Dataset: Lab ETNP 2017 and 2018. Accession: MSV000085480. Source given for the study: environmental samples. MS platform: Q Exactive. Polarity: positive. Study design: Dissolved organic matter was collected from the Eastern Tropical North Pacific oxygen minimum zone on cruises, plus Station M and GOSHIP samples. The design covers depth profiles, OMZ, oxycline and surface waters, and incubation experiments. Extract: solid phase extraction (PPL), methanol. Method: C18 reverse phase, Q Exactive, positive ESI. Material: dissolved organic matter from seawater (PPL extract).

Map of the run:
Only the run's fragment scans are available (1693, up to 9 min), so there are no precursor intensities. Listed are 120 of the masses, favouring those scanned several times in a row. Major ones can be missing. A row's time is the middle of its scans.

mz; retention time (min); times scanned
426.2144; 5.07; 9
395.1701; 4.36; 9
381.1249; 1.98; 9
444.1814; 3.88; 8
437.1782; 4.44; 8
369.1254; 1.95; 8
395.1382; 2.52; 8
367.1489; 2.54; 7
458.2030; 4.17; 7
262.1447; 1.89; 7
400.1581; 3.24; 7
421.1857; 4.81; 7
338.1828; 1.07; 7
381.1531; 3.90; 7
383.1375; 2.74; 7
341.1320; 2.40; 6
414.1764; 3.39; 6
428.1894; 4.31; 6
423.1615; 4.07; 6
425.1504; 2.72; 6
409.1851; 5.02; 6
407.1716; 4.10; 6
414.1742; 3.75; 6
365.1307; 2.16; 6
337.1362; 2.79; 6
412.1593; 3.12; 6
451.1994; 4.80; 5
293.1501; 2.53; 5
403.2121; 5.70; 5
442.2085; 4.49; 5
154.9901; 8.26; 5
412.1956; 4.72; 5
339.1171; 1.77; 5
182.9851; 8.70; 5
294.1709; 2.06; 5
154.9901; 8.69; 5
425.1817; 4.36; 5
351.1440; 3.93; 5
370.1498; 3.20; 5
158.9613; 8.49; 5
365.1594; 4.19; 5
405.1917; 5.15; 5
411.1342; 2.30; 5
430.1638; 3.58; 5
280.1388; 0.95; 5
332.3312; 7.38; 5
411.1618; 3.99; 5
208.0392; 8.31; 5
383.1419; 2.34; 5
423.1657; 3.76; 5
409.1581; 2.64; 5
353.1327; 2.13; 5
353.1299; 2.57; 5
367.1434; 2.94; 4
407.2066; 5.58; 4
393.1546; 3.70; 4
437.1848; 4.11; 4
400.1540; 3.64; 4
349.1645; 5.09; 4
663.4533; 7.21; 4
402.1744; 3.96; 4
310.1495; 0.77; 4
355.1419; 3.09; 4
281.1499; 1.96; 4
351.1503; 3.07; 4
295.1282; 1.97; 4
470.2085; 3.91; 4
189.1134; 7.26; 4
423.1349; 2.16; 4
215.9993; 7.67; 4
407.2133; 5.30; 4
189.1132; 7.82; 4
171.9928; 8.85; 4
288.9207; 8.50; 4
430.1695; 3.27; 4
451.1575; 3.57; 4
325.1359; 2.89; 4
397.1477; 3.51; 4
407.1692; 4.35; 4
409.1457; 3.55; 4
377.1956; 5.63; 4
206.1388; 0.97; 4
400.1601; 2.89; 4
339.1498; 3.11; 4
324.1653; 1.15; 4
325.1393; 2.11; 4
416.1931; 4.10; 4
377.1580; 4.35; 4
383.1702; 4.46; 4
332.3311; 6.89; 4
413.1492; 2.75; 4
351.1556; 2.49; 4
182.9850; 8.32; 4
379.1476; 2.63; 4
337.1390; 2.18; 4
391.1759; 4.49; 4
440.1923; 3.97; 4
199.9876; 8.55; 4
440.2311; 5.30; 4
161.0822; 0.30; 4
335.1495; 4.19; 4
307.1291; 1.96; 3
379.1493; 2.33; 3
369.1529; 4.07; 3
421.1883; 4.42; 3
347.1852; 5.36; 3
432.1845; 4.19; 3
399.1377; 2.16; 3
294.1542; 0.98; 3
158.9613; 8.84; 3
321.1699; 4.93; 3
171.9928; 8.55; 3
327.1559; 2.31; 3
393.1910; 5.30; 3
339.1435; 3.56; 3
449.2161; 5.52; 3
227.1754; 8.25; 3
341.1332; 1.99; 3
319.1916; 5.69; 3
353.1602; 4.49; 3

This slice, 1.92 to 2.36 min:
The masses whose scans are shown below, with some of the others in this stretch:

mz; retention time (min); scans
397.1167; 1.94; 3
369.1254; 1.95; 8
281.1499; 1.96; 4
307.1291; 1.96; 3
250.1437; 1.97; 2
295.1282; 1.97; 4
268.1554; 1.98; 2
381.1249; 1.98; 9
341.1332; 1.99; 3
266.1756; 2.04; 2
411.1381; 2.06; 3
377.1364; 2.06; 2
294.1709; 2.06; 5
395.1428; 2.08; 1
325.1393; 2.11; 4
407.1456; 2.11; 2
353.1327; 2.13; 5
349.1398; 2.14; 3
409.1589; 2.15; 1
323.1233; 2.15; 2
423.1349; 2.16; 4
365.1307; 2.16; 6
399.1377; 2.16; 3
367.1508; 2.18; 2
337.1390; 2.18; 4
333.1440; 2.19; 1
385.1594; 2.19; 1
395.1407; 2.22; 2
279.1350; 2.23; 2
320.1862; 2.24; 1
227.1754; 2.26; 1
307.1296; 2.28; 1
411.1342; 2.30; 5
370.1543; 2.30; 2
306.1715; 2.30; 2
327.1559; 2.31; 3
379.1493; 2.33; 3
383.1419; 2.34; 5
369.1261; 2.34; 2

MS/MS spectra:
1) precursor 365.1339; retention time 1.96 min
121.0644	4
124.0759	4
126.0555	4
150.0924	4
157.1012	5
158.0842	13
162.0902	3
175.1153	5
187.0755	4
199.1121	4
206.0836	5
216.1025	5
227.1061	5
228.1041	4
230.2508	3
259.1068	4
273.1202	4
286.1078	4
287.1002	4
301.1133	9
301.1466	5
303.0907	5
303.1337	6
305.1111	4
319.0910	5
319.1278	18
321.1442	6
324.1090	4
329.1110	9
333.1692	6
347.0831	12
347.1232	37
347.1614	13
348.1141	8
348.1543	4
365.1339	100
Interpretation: Ion formula probably C17H21N2O7+.
Assigned peaks:
  m/z 365.1339 precursor
  m/z 347.1232 C17H19N2O6+
  m/z 324.1090 C15H18NO7+
  m/z 321.1442 C16H21N2O5+
  m/z 319.1278 C16H19N2O5+
  m/z 319.0910 C15H15N2O6+
  m/z 303.1337 C16H19N2O4+
  m/z 287.1002 C12H17NO7+•
  m/z 286.1078 C16H16NO4+
  m/z 259.1068 C14H15N2O3+
  m/z 227.1061 C15H15O2+
  m/z 216.1025 C13H14NO2+
  m/z 206.0836 C14H10N2+•
  m/z 199.1121 C14H15O+
  m/z 187.0755 C12H11O2+
  m/z 158.0842 C10H10N2+•
  m/z 157.1012 C12H13+
  m/z 150.0924 C9H12NO+
  m/z 126.0555 C6H8NO2+
  m/z 124.0759 C7H10NO+
  m/z 121.0644 C8H9O+

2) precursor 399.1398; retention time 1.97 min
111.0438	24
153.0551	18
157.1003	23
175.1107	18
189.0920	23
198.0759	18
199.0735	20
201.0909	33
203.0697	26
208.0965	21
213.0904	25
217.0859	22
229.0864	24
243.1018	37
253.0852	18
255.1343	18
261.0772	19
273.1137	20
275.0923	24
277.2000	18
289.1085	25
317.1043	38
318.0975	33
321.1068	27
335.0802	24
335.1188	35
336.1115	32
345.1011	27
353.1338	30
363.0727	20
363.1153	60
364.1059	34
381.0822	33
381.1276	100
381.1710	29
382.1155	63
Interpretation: Losses from the precursor: CH2O2 to 353.1338. Low-mass fragments fit 153.0551 C8H9O3+.

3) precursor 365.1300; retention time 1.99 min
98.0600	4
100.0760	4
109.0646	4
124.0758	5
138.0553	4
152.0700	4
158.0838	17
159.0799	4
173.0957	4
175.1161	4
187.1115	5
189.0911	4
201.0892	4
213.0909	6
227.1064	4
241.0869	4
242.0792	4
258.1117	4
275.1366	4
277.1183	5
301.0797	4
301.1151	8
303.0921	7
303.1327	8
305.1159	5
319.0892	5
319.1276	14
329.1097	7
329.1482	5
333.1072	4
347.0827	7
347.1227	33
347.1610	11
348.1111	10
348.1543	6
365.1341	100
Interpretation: Losses from the precursor: 2 H2O to 329.1097, C2H6O to 319.0892, CH2O2 + H2O to 301.1151. Low-mass fragments fit 138.0553 C7H8NO2+, 124.0758 C7H10NO+, 100.0760 C5H10NO+.

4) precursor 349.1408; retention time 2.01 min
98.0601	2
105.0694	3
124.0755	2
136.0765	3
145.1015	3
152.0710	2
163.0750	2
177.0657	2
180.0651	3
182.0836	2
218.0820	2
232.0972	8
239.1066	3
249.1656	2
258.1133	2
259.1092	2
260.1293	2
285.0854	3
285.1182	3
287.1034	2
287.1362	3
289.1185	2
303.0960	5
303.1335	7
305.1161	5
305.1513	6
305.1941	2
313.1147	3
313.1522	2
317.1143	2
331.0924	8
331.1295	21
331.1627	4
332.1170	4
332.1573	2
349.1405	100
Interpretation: Ion formula probably C17H21N2O6+. This scan alone may not settle the call.
Assigned peaks:
  m/z 349.1405 precursor
  m/z 331.1295 C17H19N2O5+
  m/z 317.1143 C16H17N2O5+
  m/z 305.1513 C16H21N2O4+
  m/z 303.1335 C16H19N2O4+
  m/z 303.0960 C15H15N2O5+
  m/z 289.1185 C15H17N2O4+
  m/z 287.1034 C15H15N2O4+
  m/z 260.1293 C15H18NO3+
  m/z 259.1092 C14H15N2O3+
  m/z 258.1133 C15H16NO3+
  m/z 239.1066 C16H15O2+
  m/z 232.0972 C13H14NO3+
  m/z 218.0820 C12H12NO3+
  m/z 182.0836 C12H10N2+•
  m/z 180.0651 C9H10NO3+
  m/z 177.0657 C9H9N2O2+
  m/z 163.0750 C10H11O2+
  m/z 152.0710 C8H10NO2+
  m/z 145.1015 C11H13+
  m/z 136.0765 C8H10NO+
  m/z 124.0755 C7H10NO+
  m/z 105.0694 C8H9+
  m/z 98.0601 C5H8NO+

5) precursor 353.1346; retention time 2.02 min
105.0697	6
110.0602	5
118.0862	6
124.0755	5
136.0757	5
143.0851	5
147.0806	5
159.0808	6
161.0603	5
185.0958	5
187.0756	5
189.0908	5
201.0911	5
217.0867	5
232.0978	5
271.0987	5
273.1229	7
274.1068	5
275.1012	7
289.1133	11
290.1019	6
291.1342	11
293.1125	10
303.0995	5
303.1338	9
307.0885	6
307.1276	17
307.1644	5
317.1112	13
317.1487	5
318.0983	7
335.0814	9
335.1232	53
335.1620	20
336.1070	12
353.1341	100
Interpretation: Ion formula C16H21N2O7+; adduct and structure open. This scan alone may not settle the call.
Assigned peaks:
  m/z 353.1341 precursor
  m/z 336.1070 C16H18NO7+
  m/z 335.1232 C16H19N2O6+
  m/z 318.0983 C16H16NO6+
  m/z 307.1276 C15H19N2O5+
  m/z 293.1125 C14H17N2O5+
  m/z 291.1342 C15H19N2O4+
  m/z 290.1019 C15H16NO5+
  m/z 275.1012 C11H17NO7+•
  m/z 274.1068 C15H16NO4+
  m/z 273.1229 C15H17N2O3+
  m/z 232.0978 C13H14NO3+
  m/z 217.0867 C13H13O3+
  m/z 201.0911 C13H13O2+
  m/z 189.0908 C12H13O2+
  m/z 187.0756 C12H11O2+
  m/z 185.0958 C13H13O+
  m/z 161.0603 C10H9O2+
  m/z 159.0808 C11H11O+
  m/z 147.0806 C10H11O+
  m/z 143.0851 C11H11+
  m/z 136.0757 C8H10NO+
  m/z 124.0755 C7H10NO+
  m/z 118.0862 C5H12NO2+
  m/z 110.0602 C6H8NO+
  m/z 105.0697 C8H9+

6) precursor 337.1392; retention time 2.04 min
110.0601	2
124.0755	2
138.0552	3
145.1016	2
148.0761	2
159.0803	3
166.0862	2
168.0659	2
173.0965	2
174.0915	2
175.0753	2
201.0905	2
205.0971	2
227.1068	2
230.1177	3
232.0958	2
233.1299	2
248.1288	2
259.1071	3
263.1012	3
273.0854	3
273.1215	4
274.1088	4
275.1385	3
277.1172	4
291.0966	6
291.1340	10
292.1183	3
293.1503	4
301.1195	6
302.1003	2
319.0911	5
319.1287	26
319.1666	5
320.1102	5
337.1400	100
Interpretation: Ion formula probably C16H21N2O6+.
Assigned peaks:
  m/z 337.1400 precursor
  m/z 319.1287 C16H19N2O5+
  m/z 301.1195 C16H17N2O4+
  m/z 293.1503 C15H21N2O4+
  m/z 292.1183 C15H18NO5+
  m/z 291.1340 C15H19N2O4+
  m/z 291.0966 C14H15N2O5+
  m/z 277.1172 C14H17N2O4+
  m/z 275.1385 C15H19N2O3+
  m/z 274.1088 C15H16NO4+
  m/z 273.1215 C12H19NO6+•
  m/z 259.1071 C14H15N2O3+
  m/z 248.1288 C14H18NO3+
  m/z 232.0958 C13H14NO3+
  m/z 230.1177 C14H16NO2+
  m/z 227.1068 C15H15O2+
  m/z 205.0971 C11H13N2O2+
  m/z 201.0905 C13H13O2+
  m/z 175.0753 C11H11O2+
  m/z 174.0915 C11H12NO+
  m/z 173.0965 C12H13O+
  m/z 168.0659 C8H10NO3+
  m/z 166.0862 C9H12NO2+
  m/z 159.0803 C11H11O+
  m/z 148.0761 C9H10NO+
  m/z 145.1016 C11H13+
  m/z 138.0552 C7H8NO2+
  m/z 124.0755 C7H10NO+
  m/z 110.0601 C6H8NO+

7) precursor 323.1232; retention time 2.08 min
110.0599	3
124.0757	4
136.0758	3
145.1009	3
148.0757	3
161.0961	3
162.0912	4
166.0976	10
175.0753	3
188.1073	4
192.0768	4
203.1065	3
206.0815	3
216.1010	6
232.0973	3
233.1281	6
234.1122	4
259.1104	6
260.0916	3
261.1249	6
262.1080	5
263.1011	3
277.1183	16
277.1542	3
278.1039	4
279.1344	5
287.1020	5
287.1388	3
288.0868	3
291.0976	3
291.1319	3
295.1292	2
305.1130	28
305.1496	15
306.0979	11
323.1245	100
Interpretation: Ion formula C15H19N2O6+; adduct and structure open.
Assigned peaks:
  m/z 323.1245 precursor
  m/z 306.0979 C15H16NO6+
  m/z 305.1130 C15H17N2O5+
  m/z 295.1292 C14H19N2O5+
  m/z 291.0976 C14H15N2O5+
  m/z 288.0868 C15H14NO5+
  m/z 287.1020 C15H15N2O4+
  m/z 279.1344 C14H19N2O4+
  m/z 277.1183 C14H17N2O4+
  m/z 262.1080 C14H16NO4+
  m/z 260.0916 C14H14NO4+
  m/z 234.1122 C13H16NO3+
  m/z 233.1281 C13H17N2O2+
  m/z 232.0973 C13H14NO3+
  m/z 216.1010 C13H14NO2+
  m/z 206.0815 C11H12NO3+
  m/z 203.1065 C13H15O2+
  m/z 188.1073 C12H14NO+
  m/z 175.0753 C11H11O2+
  m/z 162.0912 C10H12NO+
  m/z 161.0961 C11H13O+
  m/z 148.0757 C9H10NO+
  m/z 145.1009 C11H13+
  m/z 136.0758 C8H10NO+
  m/z 124.0757 C7H10NO+
  m/z 110.0599 C6H8NO+

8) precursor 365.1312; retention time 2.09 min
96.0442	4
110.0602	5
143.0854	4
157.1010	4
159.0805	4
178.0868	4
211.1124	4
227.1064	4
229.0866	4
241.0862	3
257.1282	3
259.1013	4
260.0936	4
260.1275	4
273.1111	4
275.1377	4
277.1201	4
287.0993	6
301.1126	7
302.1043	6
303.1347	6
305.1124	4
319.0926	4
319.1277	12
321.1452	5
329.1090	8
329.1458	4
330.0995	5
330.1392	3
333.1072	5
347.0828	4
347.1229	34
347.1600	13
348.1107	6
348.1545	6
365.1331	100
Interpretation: Ion formula probably C15H22N2NaO7+. This ion alone may not settle the call.
Assigned peaks:
  m/z 365.1331 precursor
  m/z 347.1229 C15H20N2NaO6+
  m/z 333.1072 C14H18N2NaO6+
  m/z 319.1277 C14H20N2NaO5+
  m/z 287.0993 C13H16N2NaO4+
  m/z 273.1111 C14H18NaO4+
  m/z 229.0866 C14H13O3+
  m/z 178.0868 C10H12NO2+
  m/z 159.0805 C11H11O+
  m/z 157.1010 C12H13+
  m/z 143.0854 C11H11+
  m/z 110.0602 C6H8NO+
  m/z 96.0442 C5H6NO+

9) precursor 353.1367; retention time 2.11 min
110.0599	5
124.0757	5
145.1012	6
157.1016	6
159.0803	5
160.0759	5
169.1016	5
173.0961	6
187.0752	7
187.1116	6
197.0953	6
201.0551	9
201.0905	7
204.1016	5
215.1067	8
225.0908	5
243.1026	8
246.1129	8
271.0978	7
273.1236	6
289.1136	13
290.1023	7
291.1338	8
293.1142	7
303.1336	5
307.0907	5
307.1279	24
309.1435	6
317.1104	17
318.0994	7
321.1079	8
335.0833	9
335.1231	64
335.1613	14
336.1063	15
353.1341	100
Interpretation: Ion formula probably C16H21N2O7+.
Assigned peaks:
  m/z 353.1341 precursor
  m/z 336.1063 C16H18NO7+
  m/z 335.1231 C16H19N2O6+
  m/z 321.1079 C15H17N2O6+
  m/z 309.1435 C15H21N2O5+
  m/z 307.1279 C15H19N2O5+
  m/z 293.1142 C14H17N2O5+
  m/z 291.1338 C15H19N2O4+
  m/z 290.1023 C15H16NO5+
  m/z 273.1236 C15H17N2O3+
  m/z 246.1129 C14H16NO3+
  m/z 243.1026 C15H15O3+
  m/z 225.0908 C15H13O2+
  m/z 215.1067 C14H15O2+
  m/z 204.1016 C12H14NO2+
  m/z 201.0905 C13H13O2+
  m/z 201.0551 C12H9O3+
  m/z 197.0953 C14H13O+
  m/z 187.1116 C13H15O+
  m/z 187.0752 C12H11O2+
  m/z 173.0961 C12H13O+
  m/z 169.1016 C13H13+
  m/z 160.0759 C10H10NO+
  m/z 159.0803 C11H11O+
  m/z 157.1016 C12H13+
  m/z 145.1012 C11H13+
  m/z 124.0757 C7H10NO+
  m/z 110.0599 C6H8NO+

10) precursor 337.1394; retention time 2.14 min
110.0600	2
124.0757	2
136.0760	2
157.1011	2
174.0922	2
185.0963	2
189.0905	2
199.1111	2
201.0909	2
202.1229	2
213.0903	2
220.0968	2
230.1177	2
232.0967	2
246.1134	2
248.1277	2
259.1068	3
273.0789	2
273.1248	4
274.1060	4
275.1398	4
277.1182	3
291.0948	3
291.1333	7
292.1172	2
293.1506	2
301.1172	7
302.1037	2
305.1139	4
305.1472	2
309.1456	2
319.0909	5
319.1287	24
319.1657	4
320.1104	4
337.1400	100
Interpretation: Ion formula probably C16H21N2O6+.
Assigned peaks:
  m/z 337.1400 precursor
  m/z 319.1287 C16H19N2O5+
  m/z 309.1456 C15H21N2O5+
  m/z 305.1139 C15H17N2O5+
  m/z 302.1037 C16H16NO5+
  m/z 301.1172 C16H17N2O4+
  m/z 293.1506 C15H21N2O4+
  m/z 292.1172 C15H18NO5+
  m/z 291.1333 C15H19N2O4+
  m/z 277.1182 C14H17N2O4+
  m/z 275.1398 C15H19N2O3+
  m/z 274.1060 C15H16NO4+
  m/z 273.1248 C15H17N2O3+
  m/z 259.1068 C14H15N2O3+
  m/z 248.1277 C14H18NO3+
  m/z 246.1134 C14H16NO3+
  m/z 232.0967 C13H14NO3+
  m/z 230.1177 C14H16NO2+
  m/z 220.0968 C12H14NO3+
  m/z 213.0903 C14H13O2+
  m/z 202.1229 C13H16NO+
  m/z 201.0909 C13H13O2+
  m/z 199.1111 C14H15O+
  m/z 189.0905 C12H13O2+
  m/z 185.0963 C13H13O+
  m/z 174.0922 C11H12NO+
  m/z 157.1011 C12H13+
  m/z 136.0760 C8H10NO+
  m/z 124.0757 C7H10NO+
  m/z 110.0600 C6H8NO+

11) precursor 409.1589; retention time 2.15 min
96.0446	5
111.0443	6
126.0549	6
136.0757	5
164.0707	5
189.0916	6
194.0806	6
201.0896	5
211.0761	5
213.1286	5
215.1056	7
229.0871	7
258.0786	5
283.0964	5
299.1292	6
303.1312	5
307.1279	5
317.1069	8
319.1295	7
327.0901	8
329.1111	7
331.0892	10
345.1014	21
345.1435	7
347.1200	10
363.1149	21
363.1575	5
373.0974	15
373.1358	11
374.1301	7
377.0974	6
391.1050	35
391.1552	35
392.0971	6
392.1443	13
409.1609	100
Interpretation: Losses from the precursor: CH2O2 + H2O to 345.1435. Low-mass fragments fit 111.0443 C6H7O2+, 96.0446 C5H6NO+.

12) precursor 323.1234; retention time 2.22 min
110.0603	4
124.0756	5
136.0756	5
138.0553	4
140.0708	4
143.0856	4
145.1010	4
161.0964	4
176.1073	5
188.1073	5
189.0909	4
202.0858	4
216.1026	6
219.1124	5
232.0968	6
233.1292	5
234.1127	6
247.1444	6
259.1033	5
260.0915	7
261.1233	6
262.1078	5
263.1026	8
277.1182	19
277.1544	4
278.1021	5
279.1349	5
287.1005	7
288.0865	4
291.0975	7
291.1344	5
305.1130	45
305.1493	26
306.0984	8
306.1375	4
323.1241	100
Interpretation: Ion formula C15H19N2O6+; adduct and structure open.
Assigned peaks:
  m/z 323.1241 precursor
  m/z 306.0984 C15H16NO6+
  m/z 305.1130 C15H17N2O5+
  m/z 291.0975 C14H15N2O5+
  m/z 288.0865 C15H14NO5+
  m/z 279.1349 C14H19N2O4+
  m/z 278.1021 C14H16NO5+
  m/z 277.1182 C14H17N2O4+
  m/z 263.1026 C13H15N2O4+
  m/z 262.1078 C14H16NO4+
  m/z 261.1233 C14H17N2O3+
  m/z 260.0915 C14H14NO4+
  m/z 234.1127 C13H16NO3+
  m/z 233.1292 C13H17N2O2+
  m/z 232.0968 C13H14NO3+
  m/z 219.1124 C12H15N2O2+
  m/z 216.1026 C13H14NO2+
  m/z 202.0858 C12H12NO2+
  m/z 189.0909 C12H13O2+
  m/z 188.1073 C12H14NO+
  m/z 176.1073 C11H14NO+
  m/z 161.0964 C11H13O+
  m/z 145.1010 C11H13+
  m/z 143.0856 C11H11+
  m/z 140.0708 C7H10NO2+
  m/z 138.0553 C7H8NO2+
  m/z 136.0756 C8H10NO+
  m/z 124.0756 C7H10NO+
  m/z 110.0603 C6H8NO+

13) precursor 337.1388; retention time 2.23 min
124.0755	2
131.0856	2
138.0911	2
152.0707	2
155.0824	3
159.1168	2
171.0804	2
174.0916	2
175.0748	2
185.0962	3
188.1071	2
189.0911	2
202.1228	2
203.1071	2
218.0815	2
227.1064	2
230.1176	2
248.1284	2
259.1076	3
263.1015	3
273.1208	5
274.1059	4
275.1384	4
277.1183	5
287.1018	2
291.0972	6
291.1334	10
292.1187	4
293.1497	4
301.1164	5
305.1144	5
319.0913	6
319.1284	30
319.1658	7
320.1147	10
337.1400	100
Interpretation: Ion formula C16H21N2O6+; adduct and structure open.
Assigned peaks:
  m/z 337.1400 precursor
  m/z 320.1147 C16H18NO6+
  m/z 319.1284 C16H19N2O5+
  m/z 305.1144 C15H17N2O5+
  m/z 293.1497 C15H21N2O4+
  m/z 292.1187 C15H18NO5+
  m/z 291.1334 C15H19N2O4+
  m/z 291.0972 C14H15N2O5+
  m/z 287.1018 C15H15N2O4+
  m/z 277.1183 C14H17N2O4+
  m/z 275.1384 C15H19N2O3+
  m/z 273.1208 C12H19NO6+•
  m/z 263.1015 C13H15N2O4+
  m/z 259.1076 C14H15N2O3+
  m/z 248.1284 C14H18NO3+
  m/z 230.1176 C14H16NO2+
  m/z 227.1064 C15H15O2+
  m/z 218.0815 C12H12NO3+
  m/z 203.1071 C13H15O2+
  m/z 202.1228 C13H16NO+
  m/z 189.0911 C12H13O2+
  m/z 188.1071 C12H14NO+
  m/z 185.0962 C13H13O+
  m/z 175.0748 C11H11O2+
  m/z 174.0916 C11H12NO+
  m/z 171.0804 C12H11O+
  m/z 159.1168 C12H15+
  m/z 155.0824 C7H11N2O2+
  m/z 152.0707 C8H10NO2+
  m/z 138.0911 C8H12NO+
  m/z 131.0856 C10H11+
  m/z 124.0755 C7H10NO+

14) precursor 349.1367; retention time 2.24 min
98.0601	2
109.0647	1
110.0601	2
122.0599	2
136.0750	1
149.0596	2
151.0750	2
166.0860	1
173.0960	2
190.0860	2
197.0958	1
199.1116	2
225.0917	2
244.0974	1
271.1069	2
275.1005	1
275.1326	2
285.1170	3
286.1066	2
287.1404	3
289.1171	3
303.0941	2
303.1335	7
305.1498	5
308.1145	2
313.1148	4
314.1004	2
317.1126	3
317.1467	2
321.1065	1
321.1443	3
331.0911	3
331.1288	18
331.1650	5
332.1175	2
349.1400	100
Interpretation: Losses from the precursor: H2O + NH3 to 314.1004, 2 H2O to 313.1148, C2H6O to 303.0941. Low-mass fragments fit 110.0601 C6H8NO+, 98.0601 C5H8NO+.

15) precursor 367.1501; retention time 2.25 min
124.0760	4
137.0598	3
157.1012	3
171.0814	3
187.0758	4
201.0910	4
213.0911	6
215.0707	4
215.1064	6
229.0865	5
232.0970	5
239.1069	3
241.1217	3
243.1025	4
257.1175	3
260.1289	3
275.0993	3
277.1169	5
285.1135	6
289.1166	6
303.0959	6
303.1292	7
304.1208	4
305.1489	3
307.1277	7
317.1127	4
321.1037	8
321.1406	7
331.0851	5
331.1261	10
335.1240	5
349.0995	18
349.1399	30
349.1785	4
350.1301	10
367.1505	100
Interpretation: Ion formula C17H23N2O7+; adduct and structure open. This scan alone may not settle the call.
Assigned peaks:
  m/z 367.1505 precursor
  m/z 349.1399 C17H21N2O6+
  m/z 335.1240 C16H19N2O6+
  m/z 317.1127 C16H17N2O5+
  m/z 307.1277 C15H19N2O5+
  m/z 305.1489 C16H21N2O4+
  m/z 289.1166 C12H19NO7+•
  m/z 277.1169 C14H17N2O4+
  m/z 275.0993 C11H17NO7+•
  m/z 260.1289 C15H18NO3+
  m/z 257.1175 C16H17O3+
  m/z 243.1025 C15H15O3+
  m/z 241.1217 C16H17O2+
  m/z 239.1069 C16H15O2+
  m/z 232.0970 C13H14NO3+
  m/z 229.0865 C14H13O3+
  m/z 215.1064 C14H15O2+
  m/z 215.0707 C13H11O3+
  m/z 213.0911 C14H13O2+
  m/z 201.0910 C13H13O2+
  m/z 187.0758 C12H11O2+
  m/z 171.0814 C12H11O+
  m/z 157.1012 C12H13+
  m/z 137.0598 C8H9O2+
  m/z 124.0760 C7H10NO+

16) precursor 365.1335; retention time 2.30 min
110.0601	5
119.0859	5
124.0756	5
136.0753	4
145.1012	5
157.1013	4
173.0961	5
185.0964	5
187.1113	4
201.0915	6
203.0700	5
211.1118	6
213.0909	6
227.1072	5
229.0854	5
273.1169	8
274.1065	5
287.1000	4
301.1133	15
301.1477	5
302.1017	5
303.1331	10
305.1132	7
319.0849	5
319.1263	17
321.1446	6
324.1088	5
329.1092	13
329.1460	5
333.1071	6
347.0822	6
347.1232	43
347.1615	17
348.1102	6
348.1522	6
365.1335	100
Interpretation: Losses from the precursor: H2O to 347.1232, CH4O to 333.1071, CO2 to 321.1446, C2H4O2 to 305.1132. Low-mass fragments fit 157.1013 C12H13+, 145.1012 C11H13+, 119.0859 C9H11+, 110.0601 C6H8NO+.

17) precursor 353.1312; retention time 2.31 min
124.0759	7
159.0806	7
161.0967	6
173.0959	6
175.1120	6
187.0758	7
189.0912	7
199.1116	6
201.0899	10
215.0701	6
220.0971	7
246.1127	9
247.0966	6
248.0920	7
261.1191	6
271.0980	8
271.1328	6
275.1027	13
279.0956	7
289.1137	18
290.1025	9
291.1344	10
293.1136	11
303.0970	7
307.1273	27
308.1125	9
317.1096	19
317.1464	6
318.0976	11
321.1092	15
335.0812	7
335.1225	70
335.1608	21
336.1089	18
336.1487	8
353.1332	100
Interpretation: Reads as metal adduct ion.

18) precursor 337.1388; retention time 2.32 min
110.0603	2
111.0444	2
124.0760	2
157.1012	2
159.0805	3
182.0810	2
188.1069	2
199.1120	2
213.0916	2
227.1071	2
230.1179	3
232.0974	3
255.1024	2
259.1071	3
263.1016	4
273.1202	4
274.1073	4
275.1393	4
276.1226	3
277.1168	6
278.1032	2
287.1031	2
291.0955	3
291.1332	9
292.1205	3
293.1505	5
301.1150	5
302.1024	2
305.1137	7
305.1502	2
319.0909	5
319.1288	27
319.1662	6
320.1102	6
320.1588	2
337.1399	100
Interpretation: Ion formula C16H21N2O6+; adduct and structure open.
Assigned peaks:
  m/z 337.1399 precursor
  m/z 319.1288 C16H19N2O5+
  m/z 305.1137 C15H17N2O5+
  m/z 302.1024 C16H16NO5+
  m/z 293.1505 C15H21N2O4+
  m/z 291.1332 C15H19N2O4+
  m/z 287.1031 C15H15N2O4+
  m/z 278.1032 C14H16NO5+
  m/z 276.1226 C15H18NO4+
  m/z 275.1393 C15H19N2O3+
  m/z 274.1073 C15H16NO4+
  m/z 273.1202 C12H19NO6+•
  m/z 263.1016 C13H15N2O4+
  m/z 259.1071 C14H15N2O3+
  m/z 232.0974 C13H14NO3+
  m/z 230.1179 C14H16NO2+
  m/z 227.1071 C15H15O2+
  m/z 213.0916 C14H13O2+
  m/z 199.1120 C14H15O+
  m/z 188.1069 C12H14NO+
  m/z 182.0810 C9H12NO3+
  m/z 159.0805 C11H11O+
  m/z 157.1012 C12H13+
  m/z 124.0760 C7H10NO+
  m/z 111.0444 C6H7O2+
  m/z 110.0603 C6H8NO+

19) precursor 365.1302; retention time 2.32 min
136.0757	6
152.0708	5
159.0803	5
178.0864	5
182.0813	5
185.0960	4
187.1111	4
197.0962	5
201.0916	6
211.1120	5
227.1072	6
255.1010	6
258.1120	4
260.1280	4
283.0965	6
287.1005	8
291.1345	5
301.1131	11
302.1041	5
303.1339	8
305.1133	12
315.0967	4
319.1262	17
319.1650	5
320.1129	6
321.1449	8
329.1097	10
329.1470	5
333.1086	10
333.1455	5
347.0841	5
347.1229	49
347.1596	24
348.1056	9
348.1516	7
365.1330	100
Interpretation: Ion formula probably C15H22N2NaO7+. This ion alone may not settle the call.
Assigned peaks:
  m/z 365.1330 precursor
  m/z 348.1056 C15H19NNaO7+
  m/z 347.1229 C15H20N2NaO6+
  m/z 319.1262 C14H20N2NaO5+
  m/z 305.1133 C15H17N2O5+
  m/z 291.1345 C15H19N2O4+
  m/z 287.1005 C13H16N2NaO4+
  m/z 201.0916 C13H13O2+
  m/z 197.0962 C14H13O+
  m/z 187.1111 C13H15O+
  m/z 185.0960 C13H13O+
  m/z 182.0813 C9H12NO3+
  m/z 178.0864 C10H12NO2+
  m/z 159.0803 C11H11O+
  m/z 152.0708 C8H10NO2+
  m/z 136.0757 C8H10NO+

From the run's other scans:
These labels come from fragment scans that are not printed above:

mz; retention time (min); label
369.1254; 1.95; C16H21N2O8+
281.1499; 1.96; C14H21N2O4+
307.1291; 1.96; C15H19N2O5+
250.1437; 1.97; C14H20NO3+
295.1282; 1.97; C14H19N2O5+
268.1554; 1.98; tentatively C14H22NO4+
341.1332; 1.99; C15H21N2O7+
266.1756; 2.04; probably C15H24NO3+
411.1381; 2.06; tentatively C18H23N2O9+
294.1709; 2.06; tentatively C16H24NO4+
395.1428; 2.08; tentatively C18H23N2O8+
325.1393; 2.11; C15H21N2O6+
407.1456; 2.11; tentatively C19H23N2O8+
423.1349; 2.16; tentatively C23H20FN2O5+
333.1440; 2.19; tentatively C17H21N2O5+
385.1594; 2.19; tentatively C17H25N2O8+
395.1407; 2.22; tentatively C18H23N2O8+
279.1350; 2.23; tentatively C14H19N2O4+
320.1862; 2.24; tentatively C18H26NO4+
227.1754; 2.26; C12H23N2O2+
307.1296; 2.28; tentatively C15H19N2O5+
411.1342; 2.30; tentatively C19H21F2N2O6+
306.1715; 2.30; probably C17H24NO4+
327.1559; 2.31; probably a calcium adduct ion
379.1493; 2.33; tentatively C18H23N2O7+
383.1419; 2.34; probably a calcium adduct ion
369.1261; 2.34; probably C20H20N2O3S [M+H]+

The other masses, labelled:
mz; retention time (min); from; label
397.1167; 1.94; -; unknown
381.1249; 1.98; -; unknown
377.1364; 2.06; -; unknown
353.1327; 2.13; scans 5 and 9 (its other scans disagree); probably C16H21N2O7+
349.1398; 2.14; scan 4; tentatively C17H21N2O6+
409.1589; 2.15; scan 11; unknown
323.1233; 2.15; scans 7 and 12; C15H19N2O6+
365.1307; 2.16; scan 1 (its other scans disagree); tentatively C17H21N2O7+
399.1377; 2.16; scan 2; unknown
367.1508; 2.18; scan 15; probably C17H23N2O7+
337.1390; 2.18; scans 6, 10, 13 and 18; tentatively C16H21N2O6+
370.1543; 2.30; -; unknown